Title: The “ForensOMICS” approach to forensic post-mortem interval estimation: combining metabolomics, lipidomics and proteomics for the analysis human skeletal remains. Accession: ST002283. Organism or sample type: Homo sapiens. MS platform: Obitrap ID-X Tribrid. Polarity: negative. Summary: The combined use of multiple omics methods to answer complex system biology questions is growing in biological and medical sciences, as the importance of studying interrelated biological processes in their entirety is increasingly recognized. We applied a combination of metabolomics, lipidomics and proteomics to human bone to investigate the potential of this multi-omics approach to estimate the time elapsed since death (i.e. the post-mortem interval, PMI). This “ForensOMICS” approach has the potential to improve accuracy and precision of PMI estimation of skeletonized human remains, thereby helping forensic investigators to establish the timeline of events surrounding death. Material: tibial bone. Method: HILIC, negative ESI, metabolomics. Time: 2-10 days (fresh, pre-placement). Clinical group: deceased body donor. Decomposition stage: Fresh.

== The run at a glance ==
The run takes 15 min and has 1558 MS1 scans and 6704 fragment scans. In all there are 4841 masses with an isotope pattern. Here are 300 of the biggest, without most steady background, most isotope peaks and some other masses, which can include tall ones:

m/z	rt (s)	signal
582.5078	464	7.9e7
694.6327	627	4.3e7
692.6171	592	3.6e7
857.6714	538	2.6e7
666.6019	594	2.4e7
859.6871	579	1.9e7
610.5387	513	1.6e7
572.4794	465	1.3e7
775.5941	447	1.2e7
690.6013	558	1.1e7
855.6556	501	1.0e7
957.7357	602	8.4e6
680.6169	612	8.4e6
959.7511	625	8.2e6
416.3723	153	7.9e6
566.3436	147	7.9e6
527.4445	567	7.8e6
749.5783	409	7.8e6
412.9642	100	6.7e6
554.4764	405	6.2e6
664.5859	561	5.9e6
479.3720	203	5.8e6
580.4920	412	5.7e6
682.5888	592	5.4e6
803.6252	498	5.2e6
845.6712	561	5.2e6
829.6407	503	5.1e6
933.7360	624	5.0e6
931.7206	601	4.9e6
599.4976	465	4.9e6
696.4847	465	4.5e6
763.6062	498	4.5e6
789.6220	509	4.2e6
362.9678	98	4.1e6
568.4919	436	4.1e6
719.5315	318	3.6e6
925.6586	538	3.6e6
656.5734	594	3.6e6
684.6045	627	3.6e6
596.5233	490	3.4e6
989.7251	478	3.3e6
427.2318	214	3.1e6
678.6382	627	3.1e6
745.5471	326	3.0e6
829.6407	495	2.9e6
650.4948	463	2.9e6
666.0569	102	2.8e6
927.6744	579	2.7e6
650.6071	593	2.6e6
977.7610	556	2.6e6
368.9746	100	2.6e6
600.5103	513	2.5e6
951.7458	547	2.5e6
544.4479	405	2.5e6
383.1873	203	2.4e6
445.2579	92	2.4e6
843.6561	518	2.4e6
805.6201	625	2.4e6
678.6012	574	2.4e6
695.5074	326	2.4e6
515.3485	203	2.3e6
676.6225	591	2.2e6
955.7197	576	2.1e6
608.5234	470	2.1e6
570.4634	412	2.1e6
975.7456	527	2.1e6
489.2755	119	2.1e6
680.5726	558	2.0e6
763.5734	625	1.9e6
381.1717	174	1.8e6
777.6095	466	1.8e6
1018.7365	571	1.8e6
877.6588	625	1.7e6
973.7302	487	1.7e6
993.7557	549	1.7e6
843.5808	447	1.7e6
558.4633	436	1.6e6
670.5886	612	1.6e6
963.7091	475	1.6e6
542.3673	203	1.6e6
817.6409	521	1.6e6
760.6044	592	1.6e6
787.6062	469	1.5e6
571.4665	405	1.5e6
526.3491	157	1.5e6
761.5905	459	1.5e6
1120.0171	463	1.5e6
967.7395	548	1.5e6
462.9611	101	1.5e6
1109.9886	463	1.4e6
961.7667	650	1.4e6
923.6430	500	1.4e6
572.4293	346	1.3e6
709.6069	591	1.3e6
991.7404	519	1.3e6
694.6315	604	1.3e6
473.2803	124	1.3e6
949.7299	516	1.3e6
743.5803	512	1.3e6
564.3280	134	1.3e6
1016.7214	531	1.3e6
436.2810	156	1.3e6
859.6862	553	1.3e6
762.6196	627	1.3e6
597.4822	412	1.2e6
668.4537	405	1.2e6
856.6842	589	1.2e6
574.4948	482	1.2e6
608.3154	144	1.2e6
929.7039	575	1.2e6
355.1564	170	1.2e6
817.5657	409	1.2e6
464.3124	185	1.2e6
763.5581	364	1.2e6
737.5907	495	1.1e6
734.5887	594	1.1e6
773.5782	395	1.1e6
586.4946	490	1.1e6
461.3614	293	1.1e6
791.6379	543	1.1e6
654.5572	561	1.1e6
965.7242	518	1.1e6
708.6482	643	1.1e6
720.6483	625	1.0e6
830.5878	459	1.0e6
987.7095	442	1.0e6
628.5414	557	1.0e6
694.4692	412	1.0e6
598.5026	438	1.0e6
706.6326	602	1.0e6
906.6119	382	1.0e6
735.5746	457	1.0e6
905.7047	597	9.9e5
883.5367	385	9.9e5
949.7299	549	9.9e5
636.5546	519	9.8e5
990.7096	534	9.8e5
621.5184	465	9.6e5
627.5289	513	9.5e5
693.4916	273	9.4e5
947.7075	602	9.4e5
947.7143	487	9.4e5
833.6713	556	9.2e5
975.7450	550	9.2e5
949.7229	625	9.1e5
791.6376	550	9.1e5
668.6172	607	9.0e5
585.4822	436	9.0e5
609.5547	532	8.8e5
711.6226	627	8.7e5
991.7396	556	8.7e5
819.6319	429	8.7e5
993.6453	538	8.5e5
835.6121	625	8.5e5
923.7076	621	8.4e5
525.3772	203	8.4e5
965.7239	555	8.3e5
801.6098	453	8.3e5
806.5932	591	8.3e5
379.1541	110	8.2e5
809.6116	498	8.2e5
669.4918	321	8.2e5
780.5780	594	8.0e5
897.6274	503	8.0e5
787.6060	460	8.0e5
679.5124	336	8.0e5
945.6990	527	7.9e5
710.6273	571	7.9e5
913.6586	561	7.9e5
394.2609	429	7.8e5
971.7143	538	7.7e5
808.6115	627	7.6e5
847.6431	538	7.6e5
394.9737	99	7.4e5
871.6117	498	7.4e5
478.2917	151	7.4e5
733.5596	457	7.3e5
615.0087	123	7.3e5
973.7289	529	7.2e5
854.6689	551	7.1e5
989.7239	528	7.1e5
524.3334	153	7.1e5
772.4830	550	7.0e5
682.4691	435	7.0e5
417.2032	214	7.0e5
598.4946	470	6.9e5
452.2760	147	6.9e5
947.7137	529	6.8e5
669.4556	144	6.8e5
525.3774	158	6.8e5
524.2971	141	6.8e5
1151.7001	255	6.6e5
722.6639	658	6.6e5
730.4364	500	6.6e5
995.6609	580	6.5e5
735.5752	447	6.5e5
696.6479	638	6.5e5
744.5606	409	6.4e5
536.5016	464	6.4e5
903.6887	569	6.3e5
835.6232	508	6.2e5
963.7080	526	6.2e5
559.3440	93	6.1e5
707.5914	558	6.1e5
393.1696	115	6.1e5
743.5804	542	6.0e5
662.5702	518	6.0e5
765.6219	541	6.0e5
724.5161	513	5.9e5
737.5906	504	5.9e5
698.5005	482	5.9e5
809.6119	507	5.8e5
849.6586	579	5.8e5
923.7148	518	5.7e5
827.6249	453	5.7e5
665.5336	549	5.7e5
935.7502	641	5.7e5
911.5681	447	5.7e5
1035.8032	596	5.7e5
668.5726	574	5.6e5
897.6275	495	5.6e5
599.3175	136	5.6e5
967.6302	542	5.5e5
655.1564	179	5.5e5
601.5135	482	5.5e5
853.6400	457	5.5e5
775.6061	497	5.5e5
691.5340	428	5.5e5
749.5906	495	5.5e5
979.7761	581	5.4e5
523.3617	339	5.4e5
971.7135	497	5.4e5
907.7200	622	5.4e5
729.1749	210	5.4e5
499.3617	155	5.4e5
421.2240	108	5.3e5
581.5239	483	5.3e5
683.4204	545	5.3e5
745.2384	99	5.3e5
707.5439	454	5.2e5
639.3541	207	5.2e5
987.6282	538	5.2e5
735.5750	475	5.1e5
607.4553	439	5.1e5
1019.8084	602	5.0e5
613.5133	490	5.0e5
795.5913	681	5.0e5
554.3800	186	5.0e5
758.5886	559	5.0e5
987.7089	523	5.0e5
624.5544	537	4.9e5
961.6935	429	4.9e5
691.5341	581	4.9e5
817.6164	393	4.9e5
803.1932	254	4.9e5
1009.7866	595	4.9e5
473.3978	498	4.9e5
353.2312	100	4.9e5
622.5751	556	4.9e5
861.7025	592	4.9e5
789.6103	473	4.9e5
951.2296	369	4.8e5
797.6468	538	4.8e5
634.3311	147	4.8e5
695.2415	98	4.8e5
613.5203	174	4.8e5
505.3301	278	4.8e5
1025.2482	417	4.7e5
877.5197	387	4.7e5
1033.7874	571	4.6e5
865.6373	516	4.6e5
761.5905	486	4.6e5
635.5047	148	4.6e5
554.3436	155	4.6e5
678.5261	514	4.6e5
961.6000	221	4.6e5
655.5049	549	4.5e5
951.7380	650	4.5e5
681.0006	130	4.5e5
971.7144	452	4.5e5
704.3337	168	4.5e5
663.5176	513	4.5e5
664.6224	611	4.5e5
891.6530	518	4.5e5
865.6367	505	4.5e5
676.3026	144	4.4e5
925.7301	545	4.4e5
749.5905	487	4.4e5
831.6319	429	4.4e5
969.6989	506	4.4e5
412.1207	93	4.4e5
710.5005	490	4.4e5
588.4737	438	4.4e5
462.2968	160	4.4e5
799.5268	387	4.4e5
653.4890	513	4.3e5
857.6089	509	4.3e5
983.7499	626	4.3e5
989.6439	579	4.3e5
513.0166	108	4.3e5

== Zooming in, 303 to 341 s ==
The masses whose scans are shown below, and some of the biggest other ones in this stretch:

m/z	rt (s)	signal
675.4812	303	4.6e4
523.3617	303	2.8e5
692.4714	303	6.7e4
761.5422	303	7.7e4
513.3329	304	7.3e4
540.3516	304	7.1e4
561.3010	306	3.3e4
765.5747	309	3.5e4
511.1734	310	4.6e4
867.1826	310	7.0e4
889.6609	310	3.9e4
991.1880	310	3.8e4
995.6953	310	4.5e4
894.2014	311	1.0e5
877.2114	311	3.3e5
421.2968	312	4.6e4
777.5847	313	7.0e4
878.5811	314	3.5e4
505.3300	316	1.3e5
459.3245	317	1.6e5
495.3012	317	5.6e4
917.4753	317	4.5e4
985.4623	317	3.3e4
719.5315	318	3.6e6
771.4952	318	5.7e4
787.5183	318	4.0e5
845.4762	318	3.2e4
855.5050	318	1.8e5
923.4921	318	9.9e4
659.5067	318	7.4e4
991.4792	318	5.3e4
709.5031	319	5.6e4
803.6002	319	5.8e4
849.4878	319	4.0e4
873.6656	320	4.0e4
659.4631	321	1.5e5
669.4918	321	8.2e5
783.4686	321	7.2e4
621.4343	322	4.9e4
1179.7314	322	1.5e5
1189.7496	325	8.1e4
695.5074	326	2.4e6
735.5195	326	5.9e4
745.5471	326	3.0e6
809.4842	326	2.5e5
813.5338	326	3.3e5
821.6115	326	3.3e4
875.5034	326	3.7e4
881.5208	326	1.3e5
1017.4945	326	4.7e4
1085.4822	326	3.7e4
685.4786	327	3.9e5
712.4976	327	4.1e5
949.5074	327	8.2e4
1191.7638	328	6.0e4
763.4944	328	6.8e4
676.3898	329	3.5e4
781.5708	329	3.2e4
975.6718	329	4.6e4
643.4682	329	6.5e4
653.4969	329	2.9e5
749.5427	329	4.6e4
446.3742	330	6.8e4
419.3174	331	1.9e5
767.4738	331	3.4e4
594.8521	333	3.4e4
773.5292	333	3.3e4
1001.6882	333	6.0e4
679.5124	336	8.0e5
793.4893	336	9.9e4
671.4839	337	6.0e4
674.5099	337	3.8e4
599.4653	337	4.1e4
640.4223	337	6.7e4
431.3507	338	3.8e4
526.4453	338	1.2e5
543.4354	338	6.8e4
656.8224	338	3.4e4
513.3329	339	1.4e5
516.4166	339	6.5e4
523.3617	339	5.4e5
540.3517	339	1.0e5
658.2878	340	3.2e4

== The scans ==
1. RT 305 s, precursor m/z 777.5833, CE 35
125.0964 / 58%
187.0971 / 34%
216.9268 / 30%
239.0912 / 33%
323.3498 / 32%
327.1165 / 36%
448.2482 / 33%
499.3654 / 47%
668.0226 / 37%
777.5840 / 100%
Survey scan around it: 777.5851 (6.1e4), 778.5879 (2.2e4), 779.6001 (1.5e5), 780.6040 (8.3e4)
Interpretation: Ion formula probably C46H81O9-.
Assigned peaks:
125.0964 C8H13O-
187.0971 C9H15O4-
239.0912 C12H15O5-
499.3654 C28H51O7-
777.5840 C46H81O9- precursor

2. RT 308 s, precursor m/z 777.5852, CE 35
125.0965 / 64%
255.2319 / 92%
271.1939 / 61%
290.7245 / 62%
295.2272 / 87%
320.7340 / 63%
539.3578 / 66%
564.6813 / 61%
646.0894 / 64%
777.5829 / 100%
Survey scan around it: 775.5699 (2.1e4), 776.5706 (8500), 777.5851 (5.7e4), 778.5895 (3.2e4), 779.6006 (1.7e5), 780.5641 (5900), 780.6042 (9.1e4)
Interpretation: Ion formula C46H81O9-; adduct and structure open. This scan alone may not settle the call.

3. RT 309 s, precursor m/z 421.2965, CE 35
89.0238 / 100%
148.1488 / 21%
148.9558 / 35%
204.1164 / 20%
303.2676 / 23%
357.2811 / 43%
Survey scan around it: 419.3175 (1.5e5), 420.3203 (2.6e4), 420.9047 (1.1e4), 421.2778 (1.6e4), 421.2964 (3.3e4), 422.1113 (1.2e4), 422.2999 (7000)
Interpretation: Mass differences fit CH2O2 + H2O to 357.2811. Tentative formulas, best first: C22H45O5S-, score 0.09. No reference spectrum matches.

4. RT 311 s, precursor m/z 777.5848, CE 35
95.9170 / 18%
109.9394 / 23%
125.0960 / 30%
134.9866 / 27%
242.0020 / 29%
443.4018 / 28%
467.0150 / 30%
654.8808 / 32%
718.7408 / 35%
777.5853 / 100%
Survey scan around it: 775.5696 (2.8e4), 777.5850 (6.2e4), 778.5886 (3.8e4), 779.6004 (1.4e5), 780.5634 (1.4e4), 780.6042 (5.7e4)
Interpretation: Ion formula C46H81O9-; adduct and structure open. This scan alone may not settle the call. Some main peaks are unassigned, so the spectrum may be mixed.

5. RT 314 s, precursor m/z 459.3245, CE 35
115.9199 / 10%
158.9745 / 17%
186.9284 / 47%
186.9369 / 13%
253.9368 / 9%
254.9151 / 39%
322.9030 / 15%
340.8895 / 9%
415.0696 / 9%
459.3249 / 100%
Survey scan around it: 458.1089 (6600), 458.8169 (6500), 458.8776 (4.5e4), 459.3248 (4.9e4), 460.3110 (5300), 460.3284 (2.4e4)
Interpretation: Ion formula C32H43O2-; adduct and structure open. This ion alone may not settle the call. Some main peaks are unassigned, so the spectrum may be mixed. The spectrum may be mixed.

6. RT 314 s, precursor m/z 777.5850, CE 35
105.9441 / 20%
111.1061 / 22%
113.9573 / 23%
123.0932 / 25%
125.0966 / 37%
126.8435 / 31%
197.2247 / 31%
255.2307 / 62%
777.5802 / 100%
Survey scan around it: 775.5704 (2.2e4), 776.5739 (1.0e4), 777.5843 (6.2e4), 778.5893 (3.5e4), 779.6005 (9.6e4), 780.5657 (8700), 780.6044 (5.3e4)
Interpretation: Ion formula probably C46H81O9-.
Assigned peaks:
125.0966 C8H13O-
197.2247 C14H29-
255.2307 C16H31O2-
777.5802 C46H81O9- precursor

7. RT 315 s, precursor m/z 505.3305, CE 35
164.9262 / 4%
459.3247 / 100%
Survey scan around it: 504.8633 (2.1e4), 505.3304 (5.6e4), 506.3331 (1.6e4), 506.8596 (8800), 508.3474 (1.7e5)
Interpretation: Ion formula probably C33H45O4-. This scan alone may not settle the call.
Assigned peaks:
459.3247 C32H43O2-

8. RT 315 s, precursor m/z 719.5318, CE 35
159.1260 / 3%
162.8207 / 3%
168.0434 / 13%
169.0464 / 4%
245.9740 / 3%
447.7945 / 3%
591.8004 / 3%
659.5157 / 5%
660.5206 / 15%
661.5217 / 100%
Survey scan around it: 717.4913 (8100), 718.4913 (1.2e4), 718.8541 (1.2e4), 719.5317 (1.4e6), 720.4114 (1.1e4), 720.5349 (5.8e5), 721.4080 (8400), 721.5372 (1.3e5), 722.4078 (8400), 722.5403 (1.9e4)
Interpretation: Probably SM 32:1;O2, C37H75N2O6P, as [M+HCOO]-. This scan alone may not settle the call.

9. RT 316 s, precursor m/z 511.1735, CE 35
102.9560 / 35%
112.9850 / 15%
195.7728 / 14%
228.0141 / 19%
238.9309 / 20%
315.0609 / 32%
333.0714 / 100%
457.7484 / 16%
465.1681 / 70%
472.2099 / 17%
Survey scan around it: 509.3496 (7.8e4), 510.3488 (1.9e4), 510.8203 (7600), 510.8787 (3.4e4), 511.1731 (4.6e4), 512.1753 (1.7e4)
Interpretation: Mass differences fit CH2O2 to 465.1681. Tentative formulas, best first: C27H31N2O4S2-, score 0.13. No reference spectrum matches.

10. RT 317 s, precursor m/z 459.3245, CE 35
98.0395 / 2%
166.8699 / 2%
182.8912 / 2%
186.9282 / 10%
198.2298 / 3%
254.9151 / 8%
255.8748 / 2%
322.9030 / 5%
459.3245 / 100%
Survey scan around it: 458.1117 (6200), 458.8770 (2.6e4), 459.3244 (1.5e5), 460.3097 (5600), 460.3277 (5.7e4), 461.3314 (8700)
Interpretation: Ion formula C32H43O2-; adduct and structure open. This ion alone may not settle the call.

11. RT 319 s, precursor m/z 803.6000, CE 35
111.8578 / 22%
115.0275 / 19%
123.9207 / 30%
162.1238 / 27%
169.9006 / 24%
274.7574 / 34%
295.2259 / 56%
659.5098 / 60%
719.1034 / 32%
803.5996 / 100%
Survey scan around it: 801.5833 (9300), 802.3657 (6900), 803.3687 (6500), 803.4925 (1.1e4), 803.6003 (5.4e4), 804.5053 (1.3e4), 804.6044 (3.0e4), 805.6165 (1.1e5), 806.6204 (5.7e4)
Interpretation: Ion formula C48H83O9-; adduct and structure open. This scan alone may not settle the call. Some main peaks are unassigned, so the spectrum may be mixed.

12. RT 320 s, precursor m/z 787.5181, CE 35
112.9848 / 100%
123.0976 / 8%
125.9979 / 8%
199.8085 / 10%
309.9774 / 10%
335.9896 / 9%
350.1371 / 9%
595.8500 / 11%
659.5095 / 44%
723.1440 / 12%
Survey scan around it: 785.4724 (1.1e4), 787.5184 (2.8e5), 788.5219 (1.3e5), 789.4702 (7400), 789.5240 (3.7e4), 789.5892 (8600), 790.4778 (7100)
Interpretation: Comes out with scan 8, and together they fit one molecule, C37H75N2O6P, as [M+HCOO]- there and [M+HCOO+HCOONa]- here. So this ion is probably C39H77N2NaO10P-.
Assigned peaks:
112.9848 C2H2NaO4-

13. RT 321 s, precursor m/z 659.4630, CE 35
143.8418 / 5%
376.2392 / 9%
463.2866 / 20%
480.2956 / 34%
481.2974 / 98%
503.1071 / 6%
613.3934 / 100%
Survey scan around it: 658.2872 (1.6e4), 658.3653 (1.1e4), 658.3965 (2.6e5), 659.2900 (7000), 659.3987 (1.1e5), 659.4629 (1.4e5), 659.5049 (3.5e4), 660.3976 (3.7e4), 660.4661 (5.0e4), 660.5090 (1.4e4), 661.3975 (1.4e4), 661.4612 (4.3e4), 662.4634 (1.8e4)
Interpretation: Ion formula probably C36H68O8P-. This ion alone may not settle the call. Some main peaks are unassigned, so the spectrum may be mixed. The spectrum may be mixed.

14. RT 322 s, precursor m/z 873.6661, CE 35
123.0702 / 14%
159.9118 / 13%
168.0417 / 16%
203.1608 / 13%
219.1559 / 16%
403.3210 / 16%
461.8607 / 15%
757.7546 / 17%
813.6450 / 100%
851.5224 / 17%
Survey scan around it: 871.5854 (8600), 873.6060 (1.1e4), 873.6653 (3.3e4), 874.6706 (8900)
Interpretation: Probably SM 42:2;O3, C47H93N2O7P, as [M+HCOO]-. This scan alone may not settle the call.
Assigned peaks:
168.0417 C4H11NO4P-
813.6450 C46H90N2O7P-

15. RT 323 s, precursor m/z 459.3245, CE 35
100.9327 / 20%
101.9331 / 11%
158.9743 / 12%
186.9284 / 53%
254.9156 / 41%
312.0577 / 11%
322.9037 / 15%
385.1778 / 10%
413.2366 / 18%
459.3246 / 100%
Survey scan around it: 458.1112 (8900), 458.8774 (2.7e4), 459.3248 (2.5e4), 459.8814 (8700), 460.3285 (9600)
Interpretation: Ion formula probably C32H43O2-. This ion alone may not settle the call. Some main peaks are unassigned, so the spectrum may be mixed. The spectrum may be mixed.

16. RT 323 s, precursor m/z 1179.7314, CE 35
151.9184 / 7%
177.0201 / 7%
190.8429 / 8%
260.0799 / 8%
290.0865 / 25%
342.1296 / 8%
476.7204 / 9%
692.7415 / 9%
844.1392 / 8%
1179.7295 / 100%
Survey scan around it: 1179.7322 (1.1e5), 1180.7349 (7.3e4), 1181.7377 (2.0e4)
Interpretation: Ion formula probably C59H107N2O21-.
Assigned peaks:
177.0201 C9H5O4-
290.0865 C11H16NO8-
342.1296 C26H16N-
1179.7295 C59H107N2O21- precursor
Candidates for C59H108N2O21 [M-H]-, with the chance of each:
GM3 d18:1/18:0, CCCCCCCCCCCCCC=CC(O)C(COC1OC(CO)C(OC2OC(CO)C(O)C(OC3(C(=O)O)CC(O)C(NC(C)=O)C(C(O)C(O)CO)O3)C2O)C(O)C1O)NC(=O)CCCCCCCCCCCCCCCCC, p=0.43
not listed, p=0.57

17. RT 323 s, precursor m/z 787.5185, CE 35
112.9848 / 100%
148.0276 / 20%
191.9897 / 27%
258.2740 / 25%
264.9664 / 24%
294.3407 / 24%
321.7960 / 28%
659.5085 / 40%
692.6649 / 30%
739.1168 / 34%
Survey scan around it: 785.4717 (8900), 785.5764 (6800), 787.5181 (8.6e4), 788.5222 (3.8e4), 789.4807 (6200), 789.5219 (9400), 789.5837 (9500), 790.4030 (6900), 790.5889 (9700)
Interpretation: Elutes with scan 8, and together they fit one molecule, C37H75N2O6P, as [M+HCOO]- there and [M+HCOO+HCOONa]- here. The ion is then C39H77N2NaO10P-.
Assigned peaks:
112.9848 C2H2NaO4-

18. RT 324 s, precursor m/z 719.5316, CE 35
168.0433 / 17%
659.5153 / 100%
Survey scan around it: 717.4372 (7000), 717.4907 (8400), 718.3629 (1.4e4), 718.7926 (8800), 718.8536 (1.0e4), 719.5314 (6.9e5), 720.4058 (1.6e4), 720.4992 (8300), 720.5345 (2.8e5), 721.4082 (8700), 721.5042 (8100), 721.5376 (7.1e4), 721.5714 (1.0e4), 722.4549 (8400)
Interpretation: Ion formula probably C38H76N2O8P-.

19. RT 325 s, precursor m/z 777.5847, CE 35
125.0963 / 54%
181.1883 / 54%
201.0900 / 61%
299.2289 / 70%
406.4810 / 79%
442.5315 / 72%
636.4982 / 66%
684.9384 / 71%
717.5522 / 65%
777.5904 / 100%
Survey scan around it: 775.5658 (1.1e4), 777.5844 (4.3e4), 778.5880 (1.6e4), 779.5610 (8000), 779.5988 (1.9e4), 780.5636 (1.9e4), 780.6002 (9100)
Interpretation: Ion formula C46H81O9-; adduct and structure open. This scan alone may not settle the call. Some main peaks are unassigned, so the spectrum may be mixed.

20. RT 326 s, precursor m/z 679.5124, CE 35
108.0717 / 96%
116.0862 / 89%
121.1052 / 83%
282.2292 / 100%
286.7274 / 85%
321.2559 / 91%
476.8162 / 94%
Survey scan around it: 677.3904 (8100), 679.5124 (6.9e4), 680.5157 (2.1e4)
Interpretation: Ion formula probably C40H71O8-. This scan alone may not settle the call. Some main peaks are unassigned, so the spectrum may be mixed.

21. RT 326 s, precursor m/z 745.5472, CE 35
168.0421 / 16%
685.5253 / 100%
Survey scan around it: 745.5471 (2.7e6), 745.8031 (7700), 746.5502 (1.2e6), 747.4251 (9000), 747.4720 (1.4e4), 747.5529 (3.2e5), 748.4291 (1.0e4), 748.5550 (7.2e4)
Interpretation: [M+HCOO]- of SM 34:2;O2, C39H77N2O6P.
Assigned peaks:
168.0421 C4H11NO4P-
685.5253 C38H74N2O6P-

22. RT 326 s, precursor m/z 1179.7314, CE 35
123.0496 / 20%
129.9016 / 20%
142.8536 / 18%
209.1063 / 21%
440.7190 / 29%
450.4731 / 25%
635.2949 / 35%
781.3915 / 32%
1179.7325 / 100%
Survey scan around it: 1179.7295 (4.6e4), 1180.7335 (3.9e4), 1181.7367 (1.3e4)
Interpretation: Ion formula probably C59H107N2O21-. This scan alone may not settle the call.

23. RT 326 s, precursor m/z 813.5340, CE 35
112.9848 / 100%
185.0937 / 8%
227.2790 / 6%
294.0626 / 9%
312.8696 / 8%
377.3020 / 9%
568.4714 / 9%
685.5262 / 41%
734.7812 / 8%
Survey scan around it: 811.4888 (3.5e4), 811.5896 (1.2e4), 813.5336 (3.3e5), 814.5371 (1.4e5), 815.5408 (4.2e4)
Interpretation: Elutes with scan 21, and the two masses fit one molecule, C39H77N2O6P, as [M+HCOO]- there and [M+HCOO+HCOONa]- here. The ion is then C41H79N2NaO10P-.
Assigned peaks:
112.9848 C2H2NaO4-

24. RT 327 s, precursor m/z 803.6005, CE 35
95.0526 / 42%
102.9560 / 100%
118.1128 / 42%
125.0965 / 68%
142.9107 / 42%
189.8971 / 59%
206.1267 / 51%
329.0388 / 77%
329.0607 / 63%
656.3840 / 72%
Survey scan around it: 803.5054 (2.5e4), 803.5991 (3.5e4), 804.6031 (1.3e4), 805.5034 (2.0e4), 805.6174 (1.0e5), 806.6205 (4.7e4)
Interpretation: Ion formula C48H83O9-; adduct and structure open. This scan alone may not settle the call. Some main peaks are unassigned, so the spectrum may be mixed.

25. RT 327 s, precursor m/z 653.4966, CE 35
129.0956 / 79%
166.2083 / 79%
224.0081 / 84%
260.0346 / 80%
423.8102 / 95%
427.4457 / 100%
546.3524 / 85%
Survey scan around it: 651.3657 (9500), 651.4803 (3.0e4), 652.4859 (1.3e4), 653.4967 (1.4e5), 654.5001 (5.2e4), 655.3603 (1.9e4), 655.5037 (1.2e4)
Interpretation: Ion formula probably C38H69O8-. This scan alone may not settle the call. Some main peaks are unassigned, so the spectrum may be mixed.

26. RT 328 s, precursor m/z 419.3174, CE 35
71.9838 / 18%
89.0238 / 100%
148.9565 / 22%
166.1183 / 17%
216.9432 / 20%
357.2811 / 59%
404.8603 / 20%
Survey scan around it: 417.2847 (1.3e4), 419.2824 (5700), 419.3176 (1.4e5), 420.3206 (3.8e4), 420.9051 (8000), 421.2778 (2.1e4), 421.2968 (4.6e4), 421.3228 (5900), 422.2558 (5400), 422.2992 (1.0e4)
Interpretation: Tentative formulas, best first: C26H43O4-, score 0.61. If right, neutral C26H44O4, [M-H]-. Under C26H43O4-: assigned ions: 357.2811 C24H37O2-, 89.0238 C3H5O3-. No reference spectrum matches.

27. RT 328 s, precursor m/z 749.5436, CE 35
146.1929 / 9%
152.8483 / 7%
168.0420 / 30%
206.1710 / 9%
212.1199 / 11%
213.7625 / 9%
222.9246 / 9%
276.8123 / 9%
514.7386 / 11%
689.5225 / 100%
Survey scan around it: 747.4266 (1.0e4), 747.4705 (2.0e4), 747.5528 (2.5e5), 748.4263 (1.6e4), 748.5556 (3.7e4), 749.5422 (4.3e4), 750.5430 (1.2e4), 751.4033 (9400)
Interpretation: Ion formula probably C39H78N2O9P-.
Assigned peaks:
168.0420 C4H11NO4P-
689.5225 C37H74N2O7P-

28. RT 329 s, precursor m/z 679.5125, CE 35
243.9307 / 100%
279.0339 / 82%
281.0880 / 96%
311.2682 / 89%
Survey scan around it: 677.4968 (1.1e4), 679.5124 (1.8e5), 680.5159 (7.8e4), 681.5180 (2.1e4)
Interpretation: Ion formula probably C40H71O8-. This scan alone may not settle the call. Some main peaks are unassigned, so the spectrum may be mixed.

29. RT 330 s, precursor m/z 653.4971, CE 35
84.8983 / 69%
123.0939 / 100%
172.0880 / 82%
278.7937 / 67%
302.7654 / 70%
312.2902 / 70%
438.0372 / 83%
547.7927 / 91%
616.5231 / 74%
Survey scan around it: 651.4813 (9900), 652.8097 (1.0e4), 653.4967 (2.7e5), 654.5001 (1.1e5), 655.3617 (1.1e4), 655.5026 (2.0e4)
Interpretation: Ion formula probably C38H69O8-. This scan alone may not settle the call. Some main peaks are unassigned, so the spectrum may be mixed.

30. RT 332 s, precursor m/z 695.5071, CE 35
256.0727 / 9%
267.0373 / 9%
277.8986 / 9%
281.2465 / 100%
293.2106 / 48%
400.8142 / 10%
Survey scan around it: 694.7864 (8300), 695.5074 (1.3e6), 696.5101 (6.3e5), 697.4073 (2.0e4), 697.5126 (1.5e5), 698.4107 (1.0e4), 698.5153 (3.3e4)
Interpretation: No confident formula. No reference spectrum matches.

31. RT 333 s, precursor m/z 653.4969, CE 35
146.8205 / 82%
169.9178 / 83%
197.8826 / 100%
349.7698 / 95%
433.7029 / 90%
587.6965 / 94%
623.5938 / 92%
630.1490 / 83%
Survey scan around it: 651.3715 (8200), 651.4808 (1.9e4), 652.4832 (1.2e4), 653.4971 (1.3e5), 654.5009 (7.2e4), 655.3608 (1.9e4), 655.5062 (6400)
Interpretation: Ion formula probably C38H69O8-. This scan alone may not settle the call. Some main peaks are unassigned, so the spectrum may be mixed.

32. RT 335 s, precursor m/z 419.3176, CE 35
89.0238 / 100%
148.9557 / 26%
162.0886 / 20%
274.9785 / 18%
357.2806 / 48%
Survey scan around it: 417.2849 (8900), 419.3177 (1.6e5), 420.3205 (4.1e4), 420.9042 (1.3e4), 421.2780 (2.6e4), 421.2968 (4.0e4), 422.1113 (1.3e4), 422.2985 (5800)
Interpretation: Tentative formulas, best first: C26H43O4-, score 0.64. If right, neutral C26H44O4, [M-H]-. Under C26H43O4-: assigned ions: 357.2806 C24H37O2-, 89.0238 C3H5O3-. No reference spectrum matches.

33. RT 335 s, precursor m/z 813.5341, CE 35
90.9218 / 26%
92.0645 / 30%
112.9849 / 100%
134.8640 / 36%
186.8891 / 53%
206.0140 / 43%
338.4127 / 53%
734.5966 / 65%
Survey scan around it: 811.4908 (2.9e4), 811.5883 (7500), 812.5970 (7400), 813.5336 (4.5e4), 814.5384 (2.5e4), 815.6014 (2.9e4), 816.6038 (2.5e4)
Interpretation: Elutes with scan 21, and together they fit one molecule, C39H77N2O6P, as [M+HCOO]- there and [M+HCOO+HCOONa]- here. The ion is then C41H79N2NaO10P-.

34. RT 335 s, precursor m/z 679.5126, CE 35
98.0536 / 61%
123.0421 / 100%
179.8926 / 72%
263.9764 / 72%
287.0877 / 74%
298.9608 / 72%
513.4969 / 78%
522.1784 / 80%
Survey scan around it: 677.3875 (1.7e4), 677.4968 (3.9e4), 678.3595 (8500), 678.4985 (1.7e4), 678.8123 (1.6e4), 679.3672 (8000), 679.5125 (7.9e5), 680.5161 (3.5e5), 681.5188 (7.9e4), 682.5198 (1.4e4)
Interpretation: Ion formula probably C40H71O8-. This scan alone may not settle the call. Some main peaks are unassigned, so the spectrum may be mixed.

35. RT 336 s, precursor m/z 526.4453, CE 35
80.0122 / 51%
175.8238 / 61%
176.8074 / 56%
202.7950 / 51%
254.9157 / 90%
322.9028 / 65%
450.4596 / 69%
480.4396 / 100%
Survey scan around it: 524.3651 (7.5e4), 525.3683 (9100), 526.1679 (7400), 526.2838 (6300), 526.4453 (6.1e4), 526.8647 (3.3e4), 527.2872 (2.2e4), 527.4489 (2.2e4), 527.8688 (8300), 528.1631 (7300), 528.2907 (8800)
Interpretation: Ion formula probably C31H60NO5-. Some main peaks are unassigned, so the spectrum may be mixed.

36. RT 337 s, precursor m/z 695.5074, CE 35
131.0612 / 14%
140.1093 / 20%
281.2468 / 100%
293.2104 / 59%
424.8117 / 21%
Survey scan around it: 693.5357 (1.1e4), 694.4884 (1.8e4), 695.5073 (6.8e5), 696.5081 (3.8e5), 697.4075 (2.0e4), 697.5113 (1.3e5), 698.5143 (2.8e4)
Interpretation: Tentative formulas, best first: C40H72O7P-, score 0.19. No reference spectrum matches.

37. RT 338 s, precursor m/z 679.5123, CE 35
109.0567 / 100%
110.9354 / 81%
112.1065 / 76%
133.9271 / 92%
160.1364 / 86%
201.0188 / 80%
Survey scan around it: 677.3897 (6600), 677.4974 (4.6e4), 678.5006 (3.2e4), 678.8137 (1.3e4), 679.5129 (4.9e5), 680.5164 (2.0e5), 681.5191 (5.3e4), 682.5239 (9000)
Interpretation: Ion formula probably C40H71O8-. This scan alone may not settle the call. Some main peaks are unassigned, so the spectrum may be mixed.

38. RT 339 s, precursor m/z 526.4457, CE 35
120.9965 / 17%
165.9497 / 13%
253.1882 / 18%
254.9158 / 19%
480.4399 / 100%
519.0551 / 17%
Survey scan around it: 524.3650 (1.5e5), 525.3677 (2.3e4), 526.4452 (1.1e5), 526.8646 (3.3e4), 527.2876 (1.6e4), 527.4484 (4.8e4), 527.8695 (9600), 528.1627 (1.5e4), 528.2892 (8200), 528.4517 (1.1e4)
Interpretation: Ion formula probably C31H60NO5-.
Assigned peaks:
480.4399 C30H58NO3-

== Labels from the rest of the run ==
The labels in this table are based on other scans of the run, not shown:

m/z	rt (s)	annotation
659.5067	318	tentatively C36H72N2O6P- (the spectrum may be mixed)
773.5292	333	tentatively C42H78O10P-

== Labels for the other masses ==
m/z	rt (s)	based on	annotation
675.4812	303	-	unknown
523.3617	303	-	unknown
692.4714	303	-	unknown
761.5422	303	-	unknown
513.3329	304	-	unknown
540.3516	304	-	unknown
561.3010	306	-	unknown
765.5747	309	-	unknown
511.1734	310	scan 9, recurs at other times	unknown (perhaps background, or a peak's tail)
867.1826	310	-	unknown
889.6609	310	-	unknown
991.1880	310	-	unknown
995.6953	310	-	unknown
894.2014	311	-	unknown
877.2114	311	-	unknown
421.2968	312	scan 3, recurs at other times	unknown (perhaps background, or a peak's tail)
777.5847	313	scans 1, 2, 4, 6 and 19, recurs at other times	tentatively C46H81O9- (perhaps background, or a peak's tail)
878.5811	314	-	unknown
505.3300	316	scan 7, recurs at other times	tentatively C33H45O4- (perhaps background, or a peak's tail)
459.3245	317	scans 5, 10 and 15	probably C32H43O2- (the spectrum may be mixed)
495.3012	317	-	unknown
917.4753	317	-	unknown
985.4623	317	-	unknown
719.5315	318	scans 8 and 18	likely SM 32:1;O2, C37H75N2O6P [M+HCOO]-
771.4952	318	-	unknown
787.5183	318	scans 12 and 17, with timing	probably [M+HCOO+HCOONa]- of the molecule that gives 719.5315 (likely SM 32:1;O2)
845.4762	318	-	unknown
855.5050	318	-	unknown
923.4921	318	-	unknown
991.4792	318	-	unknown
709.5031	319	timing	probably [M+Cl]- of the molecule that gives 719.5315 (likely SM 32:1;O2)
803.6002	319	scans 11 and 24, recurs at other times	probably C48H83O9- (the spectrum may be mixed) (perhaps background, or a peak's tail)
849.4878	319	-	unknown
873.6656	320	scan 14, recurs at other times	likely SM 42:2;O3, C47H93N2O7P [M+HCOO]- (perhaps background, or a peak's tail)
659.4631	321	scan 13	tentatively C36H68O8P- (the spectrum may be mixed)
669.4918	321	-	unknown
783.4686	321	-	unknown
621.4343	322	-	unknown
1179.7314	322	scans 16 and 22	tentatively C59H107N2O21-
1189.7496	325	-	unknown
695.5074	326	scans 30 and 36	unknown
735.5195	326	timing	probably [M+Cl]- of the molecule that gives 745.5471 (SM 34:2;O2)
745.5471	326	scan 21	SM 34:2;O2, C39H77N2O6P [M+HCOO]-
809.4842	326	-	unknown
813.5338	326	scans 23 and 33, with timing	probably [M+HCOO+HCOONa]- of the molecule that gives 745.5471 (SM 34:2;O2)
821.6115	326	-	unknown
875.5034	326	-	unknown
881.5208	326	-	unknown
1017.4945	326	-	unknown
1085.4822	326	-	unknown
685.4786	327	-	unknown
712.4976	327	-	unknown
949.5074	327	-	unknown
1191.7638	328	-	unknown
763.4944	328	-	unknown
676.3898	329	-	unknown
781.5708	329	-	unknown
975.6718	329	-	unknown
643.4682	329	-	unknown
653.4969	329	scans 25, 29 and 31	tentatively C38H69O8- (the spectrum may be mixed)
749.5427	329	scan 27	tentatively C39H78N2O9P-
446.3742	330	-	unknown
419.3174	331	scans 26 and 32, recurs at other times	unknown (perhaps background, or a peak's tail)
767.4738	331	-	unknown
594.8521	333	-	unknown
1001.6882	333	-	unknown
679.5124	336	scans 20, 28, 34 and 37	tentatively C40H71O8- (the spectrum may be mixed)
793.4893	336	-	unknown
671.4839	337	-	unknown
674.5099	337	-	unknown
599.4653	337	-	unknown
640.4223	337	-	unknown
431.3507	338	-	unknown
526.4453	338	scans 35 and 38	tentatively C31H60NO5- (the spectrum may be mixed), which with 516.4166 and 543.4354 fits [M+HCOO]- of C30H59NO3
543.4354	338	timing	probably [M+NO3]- of the molecule that gives 526.4453 (tentatively C30H59NO3)
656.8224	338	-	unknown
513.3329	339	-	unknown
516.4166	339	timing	probably [M+Cl]- of the molecule that gives 526.4453 (tentatively C30H59NO3)
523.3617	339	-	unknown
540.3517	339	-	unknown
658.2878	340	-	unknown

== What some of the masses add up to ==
- At 318 s, 3 masses probably come from one molecule, likely SM 32:1;O2 (C37H75N2O6P): 719.5315 [M+HCOO]-, 709.5031 [M+Cl]- and 787.5183 [M+HCOO+HCOONa]-.
- At 326 s, 3 masses probably come from one molecule, SM 34:2;O2 (C39H77N2O6P): 745.5471 [M+HCOO]-, 735.5195 [M+Cl]- and 813.5338 [M+HCOO+HCOONa]-.
- At 338 s, 3 masses probably come from one molecule, C30H59NO3: 526.4453 [M+HCOO]-, 516.4166 [M+Cl]- and 543.4354 [M+NO3]-.